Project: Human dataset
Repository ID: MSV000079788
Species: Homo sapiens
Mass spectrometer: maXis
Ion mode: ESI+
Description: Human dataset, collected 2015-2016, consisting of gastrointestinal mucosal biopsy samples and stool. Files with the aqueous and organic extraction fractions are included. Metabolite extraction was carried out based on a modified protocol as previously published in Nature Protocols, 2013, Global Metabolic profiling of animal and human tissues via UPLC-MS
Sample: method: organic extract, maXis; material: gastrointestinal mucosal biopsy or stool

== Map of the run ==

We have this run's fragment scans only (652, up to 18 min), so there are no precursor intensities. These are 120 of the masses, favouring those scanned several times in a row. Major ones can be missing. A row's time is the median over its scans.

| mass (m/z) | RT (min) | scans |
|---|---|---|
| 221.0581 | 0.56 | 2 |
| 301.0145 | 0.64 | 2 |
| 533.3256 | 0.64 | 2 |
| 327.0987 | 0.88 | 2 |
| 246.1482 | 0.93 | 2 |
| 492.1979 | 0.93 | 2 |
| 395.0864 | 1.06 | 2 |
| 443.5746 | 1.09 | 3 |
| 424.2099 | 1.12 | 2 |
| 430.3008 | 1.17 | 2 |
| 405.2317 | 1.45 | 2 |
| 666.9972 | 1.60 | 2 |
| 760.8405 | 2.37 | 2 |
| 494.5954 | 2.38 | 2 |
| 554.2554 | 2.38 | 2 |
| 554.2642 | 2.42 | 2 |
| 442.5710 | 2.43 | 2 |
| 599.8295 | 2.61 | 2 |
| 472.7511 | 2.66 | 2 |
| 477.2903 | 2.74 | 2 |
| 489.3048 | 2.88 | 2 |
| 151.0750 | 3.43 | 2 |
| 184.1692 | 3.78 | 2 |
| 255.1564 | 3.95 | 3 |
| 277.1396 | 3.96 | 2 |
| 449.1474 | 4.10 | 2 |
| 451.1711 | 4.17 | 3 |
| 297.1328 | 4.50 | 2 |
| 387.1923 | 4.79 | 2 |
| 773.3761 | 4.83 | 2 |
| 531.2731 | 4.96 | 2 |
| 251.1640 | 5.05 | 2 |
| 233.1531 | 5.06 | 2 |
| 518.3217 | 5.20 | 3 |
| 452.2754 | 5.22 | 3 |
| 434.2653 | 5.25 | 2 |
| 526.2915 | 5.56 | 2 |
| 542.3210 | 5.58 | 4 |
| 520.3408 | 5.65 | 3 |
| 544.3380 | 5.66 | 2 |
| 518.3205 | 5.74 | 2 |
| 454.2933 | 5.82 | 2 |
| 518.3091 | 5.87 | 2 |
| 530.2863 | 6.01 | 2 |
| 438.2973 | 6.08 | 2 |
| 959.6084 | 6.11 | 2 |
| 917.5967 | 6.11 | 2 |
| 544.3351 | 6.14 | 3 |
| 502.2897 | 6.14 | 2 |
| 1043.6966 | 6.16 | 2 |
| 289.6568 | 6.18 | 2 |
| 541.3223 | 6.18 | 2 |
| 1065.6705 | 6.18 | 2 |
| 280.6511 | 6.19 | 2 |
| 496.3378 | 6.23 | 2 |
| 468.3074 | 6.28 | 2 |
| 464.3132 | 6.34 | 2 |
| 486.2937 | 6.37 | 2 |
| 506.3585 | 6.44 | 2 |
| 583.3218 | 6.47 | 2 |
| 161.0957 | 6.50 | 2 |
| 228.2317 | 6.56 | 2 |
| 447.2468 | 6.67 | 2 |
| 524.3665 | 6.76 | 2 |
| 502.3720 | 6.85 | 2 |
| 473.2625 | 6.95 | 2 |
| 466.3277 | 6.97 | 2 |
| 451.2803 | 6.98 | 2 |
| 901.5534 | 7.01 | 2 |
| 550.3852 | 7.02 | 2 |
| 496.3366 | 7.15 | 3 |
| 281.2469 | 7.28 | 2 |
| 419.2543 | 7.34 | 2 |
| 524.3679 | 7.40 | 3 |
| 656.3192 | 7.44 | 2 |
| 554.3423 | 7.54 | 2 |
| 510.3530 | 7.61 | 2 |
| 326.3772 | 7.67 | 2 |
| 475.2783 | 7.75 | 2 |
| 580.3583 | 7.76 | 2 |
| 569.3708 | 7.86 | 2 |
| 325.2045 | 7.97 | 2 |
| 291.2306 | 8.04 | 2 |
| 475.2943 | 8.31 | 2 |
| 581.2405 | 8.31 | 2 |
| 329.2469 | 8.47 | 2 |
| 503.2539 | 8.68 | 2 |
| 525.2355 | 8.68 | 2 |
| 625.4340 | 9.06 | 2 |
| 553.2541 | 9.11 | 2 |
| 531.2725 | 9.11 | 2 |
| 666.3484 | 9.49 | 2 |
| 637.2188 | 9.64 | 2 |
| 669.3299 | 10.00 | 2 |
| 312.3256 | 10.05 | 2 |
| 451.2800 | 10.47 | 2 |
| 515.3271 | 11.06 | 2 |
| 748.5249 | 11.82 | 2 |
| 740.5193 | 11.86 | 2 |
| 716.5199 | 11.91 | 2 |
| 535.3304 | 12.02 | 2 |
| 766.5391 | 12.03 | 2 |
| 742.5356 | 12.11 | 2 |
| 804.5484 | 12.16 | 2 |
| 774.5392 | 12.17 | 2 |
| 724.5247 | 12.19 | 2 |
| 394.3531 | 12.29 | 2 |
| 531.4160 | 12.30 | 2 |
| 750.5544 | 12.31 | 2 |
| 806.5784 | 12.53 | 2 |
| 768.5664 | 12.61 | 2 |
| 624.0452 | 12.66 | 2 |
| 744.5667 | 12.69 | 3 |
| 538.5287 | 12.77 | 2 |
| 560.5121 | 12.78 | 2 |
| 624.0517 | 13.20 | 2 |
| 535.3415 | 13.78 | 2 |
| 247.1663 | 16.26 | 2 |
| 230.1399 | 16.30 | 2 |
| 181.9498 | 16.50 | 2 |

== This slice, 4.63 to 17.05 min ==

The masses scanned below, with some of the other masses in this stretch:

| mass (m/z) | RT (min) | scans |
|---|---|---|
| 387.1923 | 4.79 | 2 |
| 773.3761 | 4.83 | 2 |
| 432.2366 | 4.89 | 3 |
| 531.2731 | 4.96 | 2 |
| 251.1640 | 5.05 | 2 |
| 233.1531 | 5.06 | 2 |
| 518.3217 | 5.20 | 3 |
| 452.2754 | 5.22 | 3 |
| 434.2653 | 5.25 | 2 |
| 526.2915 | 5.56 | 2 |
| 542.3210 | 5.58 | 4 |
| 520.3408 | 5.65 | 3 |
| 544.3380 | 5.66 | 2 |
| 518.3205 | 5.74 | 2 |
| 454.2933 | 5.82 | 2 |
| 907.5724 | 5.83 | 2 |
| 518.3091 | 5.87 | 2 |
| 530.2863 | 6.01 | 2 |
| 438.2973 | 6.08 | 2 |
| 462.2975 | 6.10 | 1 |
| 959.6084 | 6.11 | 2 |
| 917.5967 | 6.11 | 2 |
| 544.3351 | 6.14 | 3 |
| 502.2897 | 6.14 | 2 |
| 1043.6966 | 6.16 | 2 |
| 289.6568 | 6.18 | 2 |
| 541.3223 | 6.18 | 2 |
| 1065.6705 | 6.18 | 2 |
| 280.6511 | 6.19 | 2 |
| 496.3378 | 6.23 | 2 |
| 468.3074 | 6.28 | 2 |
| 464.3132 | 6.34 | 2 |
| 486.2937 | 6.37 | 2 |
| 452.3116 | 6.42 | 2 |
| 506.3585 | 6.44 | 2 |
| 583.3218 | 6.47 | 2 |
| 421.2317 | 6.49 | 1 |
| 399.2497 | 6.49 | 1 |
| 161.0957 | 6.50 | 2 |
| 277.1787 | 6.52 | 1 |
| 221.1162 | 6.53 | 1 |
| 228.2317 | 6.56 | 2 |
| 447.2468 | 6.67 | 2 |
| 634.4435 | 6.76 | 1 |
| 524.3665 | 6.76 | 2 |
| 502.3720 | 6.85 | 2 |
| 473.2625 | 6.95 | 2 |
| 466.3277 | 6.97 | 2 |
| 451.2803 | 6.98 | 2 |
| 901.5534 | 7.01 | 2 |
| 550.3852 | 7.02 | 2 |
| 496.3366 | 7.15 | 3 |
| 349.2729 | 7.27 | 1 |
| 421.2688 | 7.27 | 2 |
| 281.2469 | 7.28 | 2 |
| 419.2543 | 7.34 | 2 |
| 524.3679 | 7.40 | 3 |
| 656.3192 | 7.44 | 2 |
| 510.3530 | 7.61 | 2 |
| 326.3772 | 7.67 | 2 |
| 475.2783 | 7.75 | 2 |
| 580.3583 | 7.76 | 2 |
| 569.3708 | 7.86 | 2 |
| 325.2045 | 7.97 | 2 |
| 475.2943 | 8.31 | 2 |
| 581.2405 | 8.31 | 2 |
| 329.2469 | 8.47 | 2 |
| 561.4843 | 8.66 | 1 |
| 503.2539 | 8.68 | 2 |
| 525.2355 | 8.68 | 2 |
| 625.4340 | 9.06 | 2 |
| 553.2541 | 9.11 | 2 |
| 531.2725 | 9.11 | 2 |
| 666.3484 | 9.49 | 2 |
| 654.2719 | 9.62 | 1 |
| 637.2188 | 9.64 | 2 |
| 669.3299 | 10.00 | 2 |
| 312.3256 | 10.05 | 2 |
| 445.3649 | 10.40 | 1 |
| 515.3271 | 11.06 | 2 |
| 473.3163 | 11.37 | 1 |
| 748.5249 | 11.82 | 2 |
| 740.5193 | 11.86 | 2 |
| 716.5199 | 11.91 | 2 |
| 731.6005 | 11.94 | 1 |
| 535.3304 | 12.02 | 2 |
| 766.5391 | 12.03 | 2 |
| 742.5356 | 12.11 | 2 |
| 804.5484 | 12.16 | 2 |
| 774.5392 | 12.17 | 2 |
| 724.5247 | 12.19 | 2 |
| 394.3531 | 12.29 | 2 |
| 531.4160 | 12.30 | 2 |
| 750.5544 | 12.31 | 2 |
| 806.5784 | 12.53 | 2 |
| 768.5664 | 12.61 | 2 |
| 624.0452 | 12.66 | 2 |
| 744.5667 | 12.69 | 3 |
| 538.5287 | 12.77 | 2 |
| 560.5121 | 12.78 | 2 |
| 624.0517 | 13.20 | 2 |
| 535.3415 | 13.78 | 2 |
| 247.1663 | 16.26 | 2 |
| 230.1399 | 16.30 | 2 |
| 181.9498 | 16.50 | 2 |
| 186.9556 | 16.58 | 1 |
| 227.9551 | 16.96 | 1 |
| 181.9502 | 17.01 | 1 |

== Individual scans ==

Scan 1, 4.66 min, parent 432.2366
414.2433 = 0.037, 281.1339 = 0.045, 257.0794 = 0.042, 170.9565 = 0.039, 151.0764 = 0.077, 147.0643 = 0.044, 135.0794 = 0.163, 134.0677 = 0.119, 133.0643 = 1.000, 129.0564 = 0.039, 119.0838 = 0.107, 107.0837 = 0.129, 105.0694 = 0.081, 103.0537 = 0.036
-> Best ion formula, uncertain: C24H34NO6+. Confidence 0.55.
Fragment ions: 105.0694 C8H9+ | 133.0643 C9H9O+ | 135.0794 C9H11O+ | 147.0643 C6H11O4+ | 257.0794 C15H13O4+

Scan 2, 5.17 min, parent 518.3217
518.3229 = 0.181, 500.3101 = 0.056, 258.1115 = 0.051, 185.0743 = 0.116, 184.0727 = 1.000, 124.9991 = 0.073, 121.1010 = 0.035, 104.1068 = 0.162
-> Lipid: LPC 18:3 (C26H48NO7P, [M+H]+).
Fragment ions: 104.1068 C5H14NO+ | 124.9991 C2H6O4P+ | 184.0727 C5H15NO4P+ | 258.1115 C15H16NO3+ | 500.3101 C26H47NO6P+ | 518.3229 precursor

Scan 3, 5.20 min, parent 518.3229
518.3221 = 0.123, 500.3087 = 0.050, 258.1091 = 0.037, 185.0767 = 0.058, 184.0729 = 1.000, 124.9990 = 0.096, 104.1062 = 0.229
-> [M+H]+ of LPC 18:3, C26H48NO7P (rule-based lipid annotation). The chain is known only by its carbons and double bonds.
Fragment ions: 104.1062 C5H14NO+ | 124.9990 C2H6O4P+ | 184.0729 C5H15NO4P+ | 518.3221 precursor

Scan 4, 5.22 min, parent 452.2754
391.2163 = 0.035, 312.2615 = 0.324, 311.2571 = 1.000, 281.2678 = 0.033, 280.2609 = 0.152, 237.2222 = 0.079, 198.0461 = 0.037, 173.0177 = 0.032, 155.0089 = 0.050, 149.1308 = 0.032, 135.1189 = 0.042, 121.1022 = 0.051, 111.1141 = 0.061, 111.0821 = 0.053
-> LPE 16:1, C21H42NO7P, [M+H]+; lysophosphatidylethanolamine by its class-specific fragments.
Fragment ions: 155.0089 C3H8O5P+ | 311.2571 C19H35O3+

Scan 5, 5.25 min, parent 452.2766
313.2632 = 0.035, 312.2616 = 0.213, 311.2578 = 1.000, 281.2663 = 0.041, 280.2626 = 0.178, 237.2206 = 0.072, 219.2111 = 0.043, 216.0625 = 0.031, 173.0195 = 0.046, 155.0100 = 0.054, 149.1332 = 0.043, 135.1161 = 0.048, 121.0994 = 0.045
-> LPE 16:1, C21H42NO7P, [M+H]+; lysophosphatidylethanolamine by its class-specific fragments. Double-bond position and branching are not determined.
Fragment ions: 135.1161 C10H15+ | 155.0100 C3H8O5P+ | 173.0195 C3H10O6P+ | 219.2111 C16H27+ | 237.2206 C16H29O+ | 280.2626 C18H34NO+ | 311.2578 C19H35O3+

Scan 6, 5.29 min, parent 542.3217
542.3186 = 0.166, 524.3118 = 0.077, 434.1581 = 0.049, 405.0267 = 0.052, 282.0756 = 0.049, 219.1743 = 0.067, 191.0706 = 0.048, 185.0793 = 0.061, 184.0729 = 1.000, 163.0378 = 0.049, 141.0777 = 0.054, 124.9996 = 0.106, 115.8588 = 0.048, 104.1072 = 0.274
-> lysophosphatidylcholine; LPC 20:5; C28H48NO7P; [M+H]+. The chain is known only by its carbons and double bonds.
Fragment ions: 104.1072 C5H14NO+ | 124.9996 C2H6O4P+ | 163.0378 C9H7O3+ | 184.0729 C5H15NO4P+ | 185.0793 C9H13O4+ | 191.0706 C11H11O3+ | 219.1743 C15H23O+ | 524.3118 C28H47NO6P+ | 542.3186 precursor

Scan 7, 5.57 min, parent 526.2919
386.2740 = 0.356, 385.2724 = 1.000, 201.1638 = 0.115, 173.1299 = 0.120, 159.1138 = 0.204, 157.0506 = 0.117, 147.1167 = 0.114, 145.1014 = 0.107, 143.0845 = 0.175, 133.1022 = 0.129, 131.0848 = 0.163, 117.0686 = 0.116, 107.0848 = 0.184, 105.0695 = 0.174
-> [M+H]+ of LPE 22:6, C27H44NO7P (rule-based lipid annotation).
Fragment ions: 105.0695 C8H9+ | 107.0848 C8H11+ | 117.0686 C9H9+ | 131.0848 C10H11+ | 143.0845 C11H11+ | 145.1014 C11H13+ | 147.1167 C11H15+ | 201.1638 C15H21+ | 385.2724 C25H37O3+

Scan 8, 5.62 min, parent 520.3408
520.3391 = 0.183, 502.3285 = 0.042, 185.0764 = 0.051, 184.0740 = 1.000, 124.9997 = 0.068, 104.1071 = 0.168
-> Lipid: LPC 18:2 (C26H50NO7P, [M+H]+). The chain is known only by its carbons and double bonds.
Fragment ions: 104.1071 C5H14NO+ | 124.9997 C2H6O4P+ | 502.3285 C26H49NO6P+ | 520.3391 precursor

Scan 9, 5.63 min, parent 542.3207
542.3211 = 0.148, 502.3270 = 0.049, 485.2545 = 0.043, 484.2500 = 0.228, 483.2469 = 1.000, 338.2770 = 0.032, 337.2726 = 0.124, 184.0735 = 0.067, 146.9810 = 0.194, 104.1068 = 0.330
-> Elutes with scan 8, and together they fit one molecule, C26H50NO7P, as [M+H]+ there and [M+Na]+ here. The ion is then C26H50NNaO7P+.
Fragment ions: 104.1068 C5H14NO+ | 146.9810 C2H5NaO4P+ | 337.2726 C21H37O3+ | 483.2469 C23H41NaO7P+ | 542.3211 precursor

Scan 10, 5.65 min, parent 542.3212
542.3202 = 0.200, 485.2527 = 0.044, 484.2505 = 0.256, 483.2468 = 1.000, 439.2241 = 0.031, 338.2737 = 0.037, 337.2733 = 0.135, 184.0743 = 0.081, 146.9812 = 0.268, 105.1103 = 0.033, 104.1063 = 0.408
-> Elutes with scan 8, and together they fit one molecule, C26H50NO7P, as [M+H]+ there and [M+Na]+ here. The ion is then C26H50NNaO7P+.
Fragment ions: 104.1063 C5H14NO+ | 146.9812 C2H5NaO4P+ | 337.2733 C21H37O3+ | 483.2468 C23H41NaO7P+ | 542.3202 precursor

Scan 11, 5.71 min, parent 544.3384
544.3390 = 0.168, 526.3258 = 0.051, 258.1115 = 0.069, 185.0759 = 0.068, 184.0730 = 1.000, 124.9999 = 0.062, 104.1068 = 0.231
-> lysophosphatidylcholine; LPC 20:4; C28H50NO7P; [M+H]+. The chain is known only by its carbons and double bonds.
Fragment ions: 104.1068 C5H14NO+ | 124.9999 C2H6O4P+ | 184.0730 C5H15NO4P+ | 258.1115 C15H16NO3+ | 526.3258 C28H49NO6P+ | 544.3390 precursor

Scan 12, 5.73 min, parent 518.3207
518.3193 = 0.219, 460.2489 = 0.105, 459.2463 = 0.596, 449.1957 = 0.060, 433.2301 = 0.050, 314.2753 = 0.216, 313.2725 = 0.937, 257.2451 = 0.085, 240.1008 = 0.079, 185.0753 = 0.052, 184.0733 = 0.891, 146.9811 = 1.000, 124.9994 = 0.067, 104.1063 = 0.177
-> [M+Na]+ of LPC 16:0, C24H50NO7P. Confidence 0.95.
Fragment ions: 104.1063 C5H14NO+ | 146.9811 C2H5NaO4P+ | 313.2725 C19H37O3+ | 433.2301 C19H39NaO7P+ | 459.2463 C21H41NaO7P+ | 518.3193 precursor

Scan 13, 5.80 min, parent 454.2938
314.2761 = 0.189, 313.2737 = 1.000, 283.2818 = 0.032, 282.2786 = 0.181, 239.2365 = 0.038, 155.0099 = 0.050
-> Fragments are those of a lysophosphatidylethanolamine. Mass fits LPE 16:0, C21H44NO7P, as [M+H]+. The spectrum gives chain length, not branching or attachment site.
Fragment ions: 155.0099 C3H8O5P+ | 282.2786 C18H36NO+ | 313.2737 C19H37O3+

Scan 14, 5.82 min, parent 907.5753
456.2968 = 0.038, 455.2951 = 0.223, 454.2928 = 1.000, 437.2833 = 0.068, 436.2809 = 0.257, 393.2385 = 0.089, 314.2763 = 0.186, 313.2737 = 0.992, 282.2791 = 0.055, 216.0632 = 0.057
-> Ion formula C42H89N2O14P2+; adduct and structure open. Confidence 1.00. Class: Glycerophospholipids.
Fragment ions: 216.0632 C5H15NO6P+ | 282.2791 C18H36NO+ | 313.2737 C19H37O3+

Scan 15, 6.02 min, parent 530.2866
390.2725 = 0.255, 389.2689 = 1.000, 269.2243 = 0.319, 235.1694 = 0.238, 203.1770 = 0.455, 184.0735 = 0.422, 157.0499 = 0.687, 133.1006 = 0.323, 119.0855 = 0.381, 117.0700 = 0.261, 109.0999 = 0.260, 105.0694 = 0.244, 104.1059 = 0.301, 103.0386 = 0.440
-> Ion formula C26H45NO8P+; adduct and structure open. Confidence 0.98. Class: Glycerophospholipids.
Fragment ions: 103.0386 C4H7O3+ | 104.1059 C5H14NO+ | 105.0694 C8H9+ | 109.0999 C8H13+ | 117.0700 C9H9+ | 119.0855 C9H11+ | 133.1006 C10H13+ | 157.0499 C7H9O4+ | 184.0735 C5H15NO4P+ | 235.1694 C15H23O2+ | 269.2243 C20H29+ | 389.2689 C24H37O4+

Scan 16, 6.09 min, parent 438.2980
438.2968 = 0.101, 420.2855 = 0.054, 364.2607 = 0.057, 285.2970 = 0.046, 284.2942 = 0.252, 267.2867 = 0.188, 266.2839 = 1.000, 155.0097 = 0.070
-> LPE O-16:1, C21H44NO6P, [M+H]+ (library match).
Fragment ions: 155.0097 C3H8O5P+ | 266.2839 C18H36N+ | 284.2942 C18H38NO+ | 364.2607 C18H39NO4P+ | 420.2855 C21H43NO5P+ | 438.2968 precursor

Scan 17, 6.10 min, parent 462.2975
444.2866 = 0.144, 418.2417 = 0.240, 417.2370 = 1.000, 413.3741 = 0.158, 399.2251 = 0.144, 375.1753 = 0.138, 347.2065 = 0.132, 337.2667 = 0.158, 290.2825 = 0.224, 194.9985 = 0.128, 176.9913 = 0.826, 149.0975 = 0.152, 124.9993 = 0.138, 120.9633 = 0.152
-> Best ion formula, uncertain: C23H45NO6P+. A better scan would help confirm this. Some main peaks are unassigned, so the spectrum may be mixed.

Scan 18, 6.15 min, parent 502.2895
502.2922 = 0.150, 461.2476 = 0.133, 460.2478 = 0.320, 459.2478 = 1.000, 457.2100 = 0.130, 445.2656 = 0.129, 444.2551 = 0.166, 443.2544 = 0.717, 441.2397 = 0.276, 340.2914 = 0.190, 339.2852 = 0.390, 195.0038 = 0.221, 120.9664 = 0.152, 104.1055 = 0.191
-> Ion formula C23H46NNaO7P+; adduct and structure open. Confidence 0.98. Class: Glycerophospholipids.
Fragment ions: 339.2852 C19H40NaO3+ | 445.2656 C21H43NaO6P+ | 459.2478 C21H41NaO7P+ | 502.2922 precursor

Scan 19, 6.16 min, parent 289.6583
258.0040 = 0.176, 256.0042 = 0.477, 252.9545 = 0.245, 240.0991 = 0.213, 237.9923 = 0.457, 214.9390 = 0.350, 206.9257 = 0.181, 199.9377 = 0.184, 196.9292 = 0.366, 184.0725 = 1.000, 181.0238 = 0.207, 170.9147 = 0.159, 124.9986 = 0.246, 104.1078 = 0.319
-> No confident match or formula.

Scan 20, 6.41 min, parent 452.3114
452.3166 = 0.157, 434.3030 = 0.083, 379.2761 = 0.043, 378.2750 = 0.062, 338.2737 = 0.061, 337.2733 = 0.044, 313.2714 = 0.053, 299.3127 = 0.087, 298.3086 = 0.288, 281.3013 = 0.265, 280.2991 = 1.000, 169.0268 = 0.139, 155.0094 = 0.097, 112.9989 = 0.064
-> C22H47NO6P+; most likely C22H46NO6P as [M+H]+. No structure assigned. Confidence 0.94.
Fragment ions: 112.9989 CH6O4P+ | 155.0094 C3H8O5P+ | 280.2991 C19H38N+ | 298.3086 C19H40NO+ | 313.2714 C19H37O3+ | 337.2733 C21H37O3+ | 378.2750 C19H41NO4P+ | 434.3030 C22H45NO5P+ | 452.3166 precursor

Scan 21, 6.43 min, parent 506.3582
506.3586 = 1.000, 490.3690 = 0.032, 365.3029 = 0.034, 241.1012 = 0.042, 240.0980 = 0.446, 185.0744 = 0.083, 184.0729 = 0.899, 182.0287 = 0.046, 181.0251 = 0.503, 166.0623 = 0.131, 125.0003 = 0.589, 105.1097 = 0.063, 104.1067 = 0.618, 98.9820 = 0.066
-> [M+H]+ of LPC O-18:2, C26H52NO6P. Confidence 0.92.
Fragment ions: 104.1067 C5H14NO+ | 125.0003 C2H6O4P+ | 166.0623 C5H13NO3P+ | 181.0251 C5H10O5P+ | 184.0729 C5H15NO4P+ | 240.0980 C8H19NO5P+ | 506.3586 precursor

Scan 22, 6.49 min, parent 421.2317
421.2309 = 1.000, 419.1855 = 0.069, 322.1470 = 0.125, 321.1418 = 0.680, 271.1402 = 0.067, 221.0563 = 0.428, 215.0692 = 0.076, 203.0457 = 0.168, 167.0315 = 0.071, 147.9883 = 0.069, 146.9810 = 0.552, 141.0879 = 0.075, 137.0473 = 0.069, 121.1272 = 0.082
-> [M+Na]+ of C18H39O7P; best candidate, uncertain: Tri(butoxyethyl)phosphate, CCCCOCCOP(=O)(OCCOCCCC)OCCOCCCC. Confidence 0.58. Class: Organic phosphoric acids and derivatives.
Possible structures for C18H39O7P [M+Na]+ (probability): Tri(butoxyethyl)phosphate, CCCCOCCOP(=O)(OCCOCCCC)OCCOCCCC 0.65 | none of these 0.35
Fragment ions: 141.0879 C6H14NaO2+ | 146.9810 C2H5NaO4P+ | 321.1418 C12H27NaO6P+ | 421.2309 precursor

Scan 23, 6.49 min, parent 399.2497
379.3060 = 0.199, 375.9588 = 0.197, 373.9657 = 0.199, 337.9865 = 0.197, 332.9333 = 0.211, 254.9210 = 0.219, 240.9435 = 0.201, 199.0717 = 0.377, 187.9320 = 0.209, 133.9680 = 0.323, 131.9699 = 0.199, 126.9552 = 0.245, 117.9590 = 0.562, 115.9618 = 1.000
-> Appears at about the same time as scan 22, and together they fit one molecule, C18H39O7P, as [M+Na]+ there and [M+H]+ here. So this ion is probably C18H40O7P+.

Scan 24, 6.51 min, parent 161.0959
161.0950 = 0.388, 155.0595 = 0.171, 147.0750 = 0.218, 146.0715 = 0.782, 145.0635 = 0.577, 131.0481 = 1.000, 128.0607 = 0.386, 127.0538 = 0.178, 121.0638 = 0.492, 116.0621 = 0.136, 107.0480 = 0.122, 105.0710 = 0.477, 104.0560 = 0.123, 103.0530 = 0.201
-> Ion formula C11H13O+; adduct and structure open. Confidence 1.00.
Fragment ions: 103.0530 C8H7+ | 107.0480 C7H7O+ | 116.0621 C9H8+• | 121.0638 C8H9O+ | 127.0538 C10H7+ | 128.0607 C10H8+• | 131.0481 C9H7O+ | 145.0635 C10H9O+ | 146.0715 C10H10O+• | 161.0950 precursor

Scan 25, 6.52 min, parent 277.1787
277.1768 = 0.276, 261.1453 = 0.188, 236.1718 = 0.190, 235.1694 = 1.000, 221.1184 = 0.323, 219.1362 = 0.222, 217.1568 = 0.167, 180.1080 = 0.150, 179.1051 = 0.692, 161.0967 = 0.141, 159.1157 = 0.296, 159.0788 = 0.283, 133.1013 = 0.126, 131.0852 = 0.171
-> Ion formula C17H25O3+; adduct and structure open. Confidence 0.97.
Fragment ions: 131.0852 C10H11+ | 133.1013 C10H13+ | 159.1157 C12H15+ | 179.1051 C11H15O2+ | 217.1568 C15H21O+ | 219.1362 C14H19O2+ | 235.1694 C15H23O2+ | 277.1768 precursor

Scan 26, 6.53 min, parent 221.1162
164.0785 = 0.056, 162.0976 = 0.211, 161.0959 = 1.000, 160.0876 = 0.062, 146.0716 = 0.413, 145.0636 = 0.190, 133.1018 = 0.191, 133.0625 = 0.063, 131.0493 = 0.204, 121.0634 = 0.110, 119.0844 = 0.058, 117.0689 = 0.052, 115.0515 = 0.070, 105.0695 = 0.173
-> Ion formula C13H17O3+; adduct and structure open. Confidence 1.00.
Fragment ions: 105.0695 C8H9+ | 117.0689 C9H9+ | 119.0844 C9H11+ | 121.0634 C8H9O+ | 131.0493 C9H7O+ | 145.0636 C10H9O+ | 146.0716 C10H10O+• | 161.0959 C11H13O+

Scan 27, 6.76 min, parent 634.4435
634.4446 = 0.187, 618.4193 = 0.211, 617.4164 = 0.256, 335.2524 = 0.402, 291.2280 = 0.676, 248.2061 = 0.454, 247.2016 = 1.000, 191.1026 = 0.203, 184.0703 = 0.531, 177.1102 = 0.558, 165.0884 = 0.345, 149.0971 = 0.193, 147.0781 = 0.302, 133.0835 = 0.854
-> Precursor loses NH3 to 617.4164.

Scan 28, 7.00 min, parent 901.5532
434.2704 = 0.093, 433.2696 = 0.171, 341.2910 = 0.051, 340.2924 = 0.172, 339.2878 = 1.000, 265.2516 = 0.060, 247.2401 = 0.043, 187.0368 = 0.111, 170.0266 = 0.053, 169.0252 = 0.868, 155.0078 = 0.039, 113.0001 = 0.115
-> Best ion formula, uncertain: C44H87O14P2+. Another ion of the same compound would help confirm this. Confidence 0.81.
Fragment ions: 113.0001 CH6O4P+ | 169.0252 C4H10O5P+ | 187.0368 C4H12O6P+ | 247.2401 C18H31+ | 265.2516 C18H33O+ | 339.2878 C21H39O3+ | 433.2696 C22H42O6P+

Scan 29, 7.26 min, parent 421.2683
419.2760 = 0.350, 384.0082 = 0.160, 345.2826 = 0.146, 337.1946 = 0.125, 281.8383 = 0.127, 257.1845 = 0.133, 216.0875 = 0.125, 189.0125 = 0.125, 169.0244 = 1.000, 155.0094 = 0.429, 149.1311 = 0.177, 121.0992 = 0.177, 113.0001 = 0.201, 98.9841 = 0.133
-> By mass alone: 149.1311 C11H17+.

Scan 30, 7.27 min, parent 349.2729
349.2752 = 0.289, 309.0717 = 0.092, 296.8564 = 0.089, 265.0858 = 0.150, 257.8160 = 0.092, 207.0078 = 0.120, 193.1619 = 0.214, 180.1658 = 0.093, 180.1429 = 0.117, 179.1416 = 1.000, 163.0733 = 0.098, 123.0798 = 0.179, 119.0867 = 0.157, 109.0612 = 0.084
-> Ion formula C22H37O3+; adduct and structure open. Confidence 0.95.
Fragment ions: 123.0798 C8H11O+ | 179.1416 C12H19O+ | 349.2752 precursor

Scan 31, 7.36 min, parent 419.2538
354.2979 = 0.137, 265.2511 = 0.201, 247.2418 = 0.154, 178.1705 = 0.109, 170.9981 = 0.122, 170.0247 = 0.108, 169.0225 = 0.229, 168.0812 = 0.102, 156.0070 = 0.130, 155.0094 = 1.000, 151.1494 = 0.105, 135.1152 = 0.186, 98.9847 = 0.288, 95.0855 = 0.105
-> Best ion formula, uncertain: C21H40O6P+. Confidence 0.61.
Possible structures for C21H39O6P [M+H]+ (probability): CPA(18:1(9Z)/0:0), CCCCCCCCC=CCCCCCCCC(=O)OCC1COP(=O)(O)O1 0.23 | CPA(18:1(11Z)/0:0), CCCCCCC=CCCCCCCCCCC(=O)OCC1COP(=O)(O)O1 0.07 | none of these 0.70
Fragment ions: 95.0855 C7H11+ | 98.9847 H4O4P+ | 155.0094 C3H8O5P+ | 247.2418 C18H31+ | 265.2511 C18H33O+

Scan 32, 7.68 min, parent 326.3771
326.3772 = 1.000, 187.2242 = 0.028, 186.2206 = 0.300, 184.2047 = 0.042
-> Didecyl-dimethylammonium, CCCCCCCCCC[N+](C)(C)CCCCCCCCCC or a close isomer (C22H48N, [M]+). Confidence 0.95. Class: Organonitrogen compounds.
Possible structures for C22H48N [M]+ (probability): Didecyl-dimethylammonium, CCCCCCCCCC[N+](C)(C)CCCCCCCCCC 0.48 | none of these 0.52
Fragment ions: 184.2047 C12H26N+ | 186.2206 C12H28N+ | 326.3772 precursor

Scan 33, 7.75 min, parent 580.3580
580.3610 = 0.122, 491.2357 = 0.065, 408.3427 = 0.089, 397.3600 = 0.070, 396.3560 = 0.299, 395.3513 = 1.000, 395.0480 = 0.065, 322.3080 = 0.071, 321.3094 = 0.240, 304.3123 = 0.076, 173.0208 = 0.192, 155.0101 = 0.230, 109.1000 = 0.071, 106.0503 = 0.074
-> Ion formula C28H55NO9P+; adduct and structure open. Confidence 1.00.
Fragment ions: 106.0503 C3H8NO3+ | 109.1000 C8H13+ | 155.0101 C3H8O5P+ | 173.0208 C3H10O6P+ | 322.3080 C21H40NO+ | 395.3513 C25H47O3+ | 580.3610 precursor

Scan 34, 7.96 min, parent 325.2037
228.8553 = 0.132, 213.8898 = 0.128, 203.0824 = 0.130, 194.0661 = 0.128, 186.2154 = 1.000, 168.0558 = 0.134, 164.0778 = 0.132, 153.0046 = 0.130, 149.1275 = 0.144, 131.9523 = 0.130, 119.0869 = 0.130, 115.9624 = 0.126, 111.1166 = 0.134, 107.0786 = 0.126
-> By mass alone: 111.1166 C8H15+.

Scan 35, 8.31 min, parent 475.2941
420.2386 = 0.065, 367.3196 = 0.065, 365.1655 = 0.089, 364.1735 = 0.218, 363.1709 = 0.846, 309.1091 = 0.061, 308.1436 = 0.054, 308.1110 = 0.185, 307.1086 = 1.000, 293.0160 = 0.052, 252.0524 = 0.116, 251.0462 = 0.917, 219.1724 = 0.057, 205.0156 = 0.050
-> C28H44O4P+; most likely C28H43O4P as [M+H]+. No structure assigned. Confidence 0.94.
Possible structures for C28H43O4P [M+H]+ (probability): bis(2,4-ditert-butylphenyl) hydrogen phosphate, CC(C)(C)c1ccc(OP(=O)(O)Oc2ccc(C(C)(C)C)cc2C(C)(C)C)c(C(C)(C)C)c1 0.59 | none of these 0.41
Fragment ions: 219.1724 C15H23O+ | 251.0462 C12H12O4P+ | 307.1086 C16H20O4P+ | 363.1709 C20H28O4P+

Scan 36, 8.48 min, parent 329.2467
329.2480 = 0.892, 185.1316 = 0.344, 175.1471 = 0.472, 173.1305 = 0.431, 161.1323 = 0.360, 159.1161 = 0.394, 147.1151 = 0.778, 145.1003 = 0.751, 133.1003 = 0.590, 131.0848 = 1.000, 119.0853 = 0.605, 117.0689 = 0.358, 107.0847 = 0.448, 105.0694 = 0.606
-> Ion formula C22H33O2+; adduct and structure open. Confidence 1.00.
Fragment ions: 105.0694 C8H9+ | 107.0847 C8H11+ | 117.0689 C9H9+ | 119.0853 C9H11+ | 131.0848 C10H11+ | 133.1003 C10H13+ | 145.1003 C11H13+ | 159.1161 C12H15+ | 161.1323 C12H17+ | 175.1471 C13H19+ | 185.1316 C14H17+ | 329.2480 precursor

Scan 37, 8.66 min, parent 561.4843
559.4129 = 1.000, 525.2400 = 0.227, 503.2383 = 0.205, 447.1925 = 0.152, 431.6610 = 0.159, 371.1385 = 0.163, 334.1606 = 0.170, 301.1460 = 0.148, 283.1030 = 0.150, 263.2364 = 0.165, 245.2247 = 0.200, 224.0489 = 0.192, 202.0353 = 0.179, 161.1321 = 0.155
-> Ion formula C36H65O4+; adduct and structure open. A better scan would help confirm this. Some main peaks are unassigned, so the spectrum may be mixed.

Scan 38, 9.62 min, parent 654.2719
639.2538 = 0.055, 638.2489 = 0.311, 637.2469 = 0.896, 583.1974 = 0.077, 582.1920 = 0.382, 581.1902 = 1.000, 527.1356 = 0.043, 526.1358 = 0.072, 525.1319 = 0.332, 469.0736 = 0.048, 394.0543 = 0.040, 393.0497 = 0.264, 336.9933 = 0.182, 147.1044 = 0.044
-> Precursor loses NH3 to 637.2469.

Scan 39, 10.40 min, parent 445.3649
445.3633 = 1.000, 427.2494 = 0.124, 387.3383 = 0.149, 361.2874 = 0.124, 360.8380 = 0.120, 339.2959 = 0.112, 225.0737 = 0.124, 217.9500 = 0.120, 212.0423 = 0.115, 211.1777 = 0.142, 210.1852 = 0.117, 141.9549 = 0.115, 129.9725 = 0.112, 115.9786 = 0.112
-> Best ion formula, uncertain: C29H49O3+. A better scan would help confirm this. Some main peaks are unassigned, so the spectrum may be mixed.

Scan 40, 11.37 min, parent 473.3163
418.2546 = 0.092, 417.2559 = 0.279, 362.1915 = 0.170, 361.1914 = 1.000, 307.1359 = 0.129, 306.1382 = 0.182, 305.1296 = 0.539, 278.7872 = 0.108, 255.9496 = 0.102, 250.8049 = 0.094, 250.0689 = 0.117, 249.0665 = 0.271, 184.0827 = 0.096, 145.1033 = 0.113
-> Best ion formula, uncertain: C29H46O3P+. Confidence 0.52.
Fragment ions: 249.0665 C13H14O3P+ | 305.1296 C17H22O3P+ | 306.1382 C17H23O3P+• | 361.1914 C21H30O3P+ | 417.2559 C25H38O3P+

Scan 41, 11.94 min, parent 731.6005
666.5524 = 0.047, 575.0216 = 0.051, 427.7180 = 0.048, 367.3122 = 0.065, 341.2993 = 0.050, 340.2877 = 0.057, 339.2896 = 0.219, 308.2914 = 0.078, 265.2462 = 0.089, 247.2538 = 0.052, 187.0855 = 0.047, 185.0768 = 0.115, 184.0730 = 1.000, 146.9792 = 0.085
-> Best ion formula, uncertain: C41H84N2O6P+. Confidence 0.57.
Fragment ions: 184.0730 C5H15NO4P+ | 187.0855 C11H11N2O+

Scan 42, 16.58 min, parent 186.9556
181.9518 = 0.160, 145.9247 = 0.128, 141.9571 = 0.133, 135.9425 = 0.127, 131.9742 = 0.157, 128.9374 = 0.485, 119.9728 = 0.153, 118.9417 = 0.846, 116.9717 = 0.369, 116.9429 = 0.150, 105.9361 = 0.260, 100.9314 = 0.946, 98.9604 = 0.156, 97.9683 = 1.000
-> Reads as inorganic or metal-containing ion. A better scan would help confirm this. Confidence 0.78.

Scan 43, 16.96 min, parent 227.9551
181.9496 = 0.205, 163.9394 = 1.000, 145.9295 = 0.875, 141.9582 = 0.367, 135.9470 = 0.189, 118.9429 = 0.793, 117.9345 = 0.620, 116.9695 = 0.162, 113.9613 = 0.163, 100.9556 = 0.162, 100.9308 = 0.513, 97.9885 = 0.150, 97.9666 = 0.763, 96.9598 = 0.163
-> Reads as inorganic or metal-containing ion. Confidence 0.65.

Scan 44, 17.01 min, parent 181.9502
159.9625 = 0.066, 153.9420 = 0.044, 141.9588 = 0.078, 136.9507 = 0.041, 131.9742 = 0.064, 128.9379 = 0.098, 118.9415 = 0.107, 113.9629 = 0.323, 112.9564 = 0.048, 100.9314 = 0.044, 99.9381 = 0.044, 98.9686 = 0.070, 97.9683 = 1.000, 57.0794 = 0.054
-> Reads as inorganic or metal-containing ion. Confidence 0.80.

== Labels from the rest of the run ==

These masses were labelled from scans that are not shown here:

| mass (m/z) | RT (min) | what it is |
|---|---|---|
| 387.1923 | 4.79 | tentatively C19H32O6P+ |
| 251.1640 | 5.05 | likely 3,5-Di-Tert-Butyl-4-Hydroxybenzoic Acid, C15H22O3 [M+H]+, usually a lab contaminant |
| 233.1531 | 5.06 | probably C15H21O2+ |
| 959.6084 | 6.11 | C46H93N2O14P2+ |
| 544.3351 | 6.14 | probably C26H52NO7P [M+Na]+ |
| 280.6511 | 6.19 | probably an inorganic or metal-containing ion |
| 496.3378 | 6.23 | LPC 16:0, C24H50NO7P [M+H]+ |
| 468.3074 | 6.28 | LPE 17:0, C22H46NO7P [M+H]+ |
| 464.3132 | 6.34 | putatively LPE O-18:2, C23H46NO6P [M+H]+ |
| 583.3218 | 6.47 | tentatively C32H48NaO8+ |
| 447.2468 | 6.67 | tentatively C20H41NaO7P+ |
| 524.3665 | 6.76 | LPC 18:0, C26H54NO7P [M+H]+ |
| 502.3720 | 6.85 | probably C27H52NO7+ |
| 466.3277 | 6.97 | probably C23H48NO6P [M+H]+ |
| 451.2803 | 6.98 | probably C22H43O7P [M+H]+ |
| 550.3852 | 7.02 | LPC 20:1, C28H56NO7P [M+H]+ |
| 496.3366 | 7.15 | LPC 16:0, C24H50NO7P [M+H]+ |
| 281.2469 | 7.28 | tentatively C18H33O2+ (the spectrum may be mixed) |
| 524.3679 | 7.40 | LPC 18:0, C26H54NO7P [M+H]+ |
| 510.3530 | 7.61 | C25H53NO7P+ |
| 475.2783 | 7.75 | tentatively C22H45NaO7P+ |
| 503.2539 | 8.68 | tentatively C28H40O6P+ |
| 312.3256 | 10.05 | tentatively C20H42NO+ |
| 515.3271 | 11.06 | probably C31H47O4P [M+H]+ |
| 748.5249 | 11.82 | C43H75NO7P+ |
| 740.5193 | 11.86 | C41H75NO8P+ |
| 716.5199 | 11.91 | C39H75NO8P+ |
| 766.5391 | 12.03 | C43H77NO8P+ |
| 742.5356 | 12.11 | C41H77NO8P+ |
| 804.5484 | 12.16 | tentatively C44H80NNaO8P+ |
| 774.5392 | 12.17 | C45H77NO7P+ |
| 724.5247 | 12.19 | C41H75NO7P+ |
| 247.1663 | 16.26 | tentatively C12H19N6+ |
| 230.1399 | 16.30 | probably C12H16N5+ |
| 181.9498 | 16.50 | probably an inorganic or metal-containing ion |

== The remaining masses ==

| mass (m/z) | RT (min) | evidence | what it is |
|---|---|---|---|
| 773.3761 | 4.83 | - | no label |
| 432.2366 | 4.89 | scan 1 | tentatively C24H34NO6+ |
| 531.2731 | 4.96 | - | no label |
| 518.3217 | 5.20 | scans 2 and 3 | LPC 18:3, C26H48NO7P [M+H]+ |
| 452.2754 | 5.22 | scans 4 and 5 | LPE 16:1, C21H42NO7P [M+H]+ |
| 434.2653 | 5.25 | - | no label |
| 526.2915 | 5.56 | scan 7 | LPE 22:6, C27H44NO7P [M+H]+ |
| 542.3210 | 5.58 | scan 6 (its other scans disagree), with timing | LPC 20:5, C28H48NO7P [M+H]+, though it may just be [M+Na]+ of the molecule that gives 520.3408 (LPC 18:2) |
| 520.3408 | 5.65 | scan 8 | LPC 18:2, C26H50NO7P [M+H]+ |
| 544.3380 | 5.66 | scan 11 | LPC 20:4, C28H50NO7P [M+H]+ |
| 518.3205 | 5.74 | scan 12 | LPC 16:0, C24H50NO7P [M+Na]+ |
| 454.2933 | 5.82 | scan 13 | LPE 16:0, C21H44NO7P [M+H]+ |
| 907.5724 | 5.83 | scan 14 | C42H89N2O14P2+ |
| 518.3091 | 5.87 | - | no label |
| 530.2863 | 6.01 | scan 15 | C26H45NO8P+ |
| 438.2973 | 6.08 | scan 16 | putatively LPE O-16:1, C21H44NO6P [M+H]+ |
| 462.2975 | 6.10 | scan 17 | tentatively C23H45NO6P+ (the spectrum may be mixed) |
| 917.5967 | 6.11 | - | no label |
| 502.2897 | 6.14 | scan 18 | C23H46NNaO7P+ |
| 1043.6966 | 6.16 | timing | probably [2M+H]+ of the molecule that gives 544.3351 (C26H52NO7P) |
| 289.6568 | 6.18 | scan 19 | no label |
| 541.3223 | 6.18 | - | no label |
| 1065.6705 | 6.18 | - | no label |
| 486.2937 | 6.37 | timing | probably [M+Na]+ of the molecule that gives 464.3132 (putatively LPE O-18:2) |
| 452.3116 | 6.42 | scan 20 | probably C22H46NO6P [M+H]+ |
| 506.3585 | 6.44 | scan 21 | LPC O-18:2, C26H52NO6P [M+H]+ |
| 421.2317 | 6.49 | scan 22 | tentatively Tri(butoxyethyl)phosphate, C18H39O7P [M+Na]+, usually a lab contaminant |
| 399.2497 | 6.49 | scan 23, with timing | probably [M+H]+ of the molecule that gives 421.2317 (tentatively Tri(butoxyethyl)phosphate), usually a lab contaminant |
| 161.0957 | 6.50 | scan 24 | C11H13O+ |
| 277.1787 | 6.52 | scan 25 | C17H25O3+ |
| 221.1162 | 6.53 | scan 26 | C13H17O3+ |
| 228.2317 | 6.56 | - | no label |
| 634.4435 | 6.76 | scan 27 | no label |
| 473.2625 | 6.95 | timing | probably [M+Na]+ of the molecule that gives 451.2803 (C22H43O7P) |
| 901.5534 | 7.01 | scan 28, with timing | probably [2M+H]+ of the molecule that gives 451.2803 (C22H43O7P) |
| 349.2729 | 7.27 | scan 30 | C22H37O3+ |
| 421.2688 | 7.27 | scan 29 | no label |
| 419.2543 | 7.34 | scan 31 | tentatively C21H40O6P+ |
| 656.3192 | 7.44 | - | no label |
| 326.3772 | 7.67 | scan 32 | Didecyl-dimethylammonium or an isomer, C22H48N [M]+, usually a lab contaminant |
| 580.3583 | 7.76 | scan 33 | C28H55NO9P+ |
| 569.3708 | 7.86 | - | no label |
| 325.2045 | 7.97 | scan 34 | no label |
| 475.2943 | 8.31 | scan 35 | probably C28H43O4P [M+H]+ |
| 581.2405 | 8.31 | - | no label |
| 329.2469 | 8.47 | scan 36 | C22H33O2+ |
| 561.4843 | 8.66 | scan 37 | probably C36H65O4+ (the spectrum may be mixed) |
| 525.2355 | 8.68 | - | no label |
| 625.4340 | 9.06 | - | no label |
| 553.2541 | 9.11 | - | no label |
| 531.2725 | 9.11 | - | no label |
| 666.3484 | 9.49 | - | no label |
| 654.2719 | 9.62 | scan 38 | no label |
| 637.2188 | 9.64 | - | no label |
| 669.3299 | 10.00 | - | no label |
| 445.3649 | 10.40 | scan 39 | tentatively C29H49O3+ (the spectrum may be mixed) |
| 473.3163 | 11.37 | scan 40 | tentatively C29H46O3P+ |
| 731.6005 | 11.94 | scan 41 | tentatively C41H84N2O6P+ |
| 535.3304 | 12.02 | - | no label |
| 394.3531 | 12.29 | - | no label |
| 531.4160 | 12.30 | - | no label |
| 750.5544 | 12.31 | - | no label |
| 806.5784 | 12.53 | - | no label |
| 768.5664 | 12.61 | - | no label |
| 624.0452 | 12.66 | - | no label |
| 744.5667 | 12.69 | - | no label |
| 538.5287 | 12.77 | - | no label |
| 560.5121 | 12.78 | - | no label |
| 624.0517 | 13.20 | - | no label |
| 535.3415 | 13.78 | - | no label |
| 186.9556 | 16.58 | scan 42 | probably an inorganic or metal-containing ion |
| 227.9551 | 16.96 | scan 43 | probably an inorganic or metal-containing ion |
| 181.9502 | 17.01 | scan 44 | probably an inorganic or metal-containing ion |

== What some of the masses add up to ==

- At 6.14 min, 2 masses probably come from one molecule, C26H52NO7P: 544.3351 [M+Na]+ and 1043.6966 [2M+H]+.
- At 6.34 min, 2 masses probably come from one molecule, putatively LPE O-18:2 (C23H46NO6P): 464.3132 [M+H]+ and 486.2937 [M+Na]+.
- At 6.49 min, 2 masses probably come from one molecule, tentatively Tri(butoxyethyl)phosphate (C18H39O7P), usually a lab contaminant: 421.2317 [M+Na]+ and 399.2497 [M+H]+.
- At 6.98 min, 3 masses probably come from one molecule, C22H43O7P: 451.2803 [M+H]+, 473.2625 [M+Na]+ and 901.5534 [2M+H]+.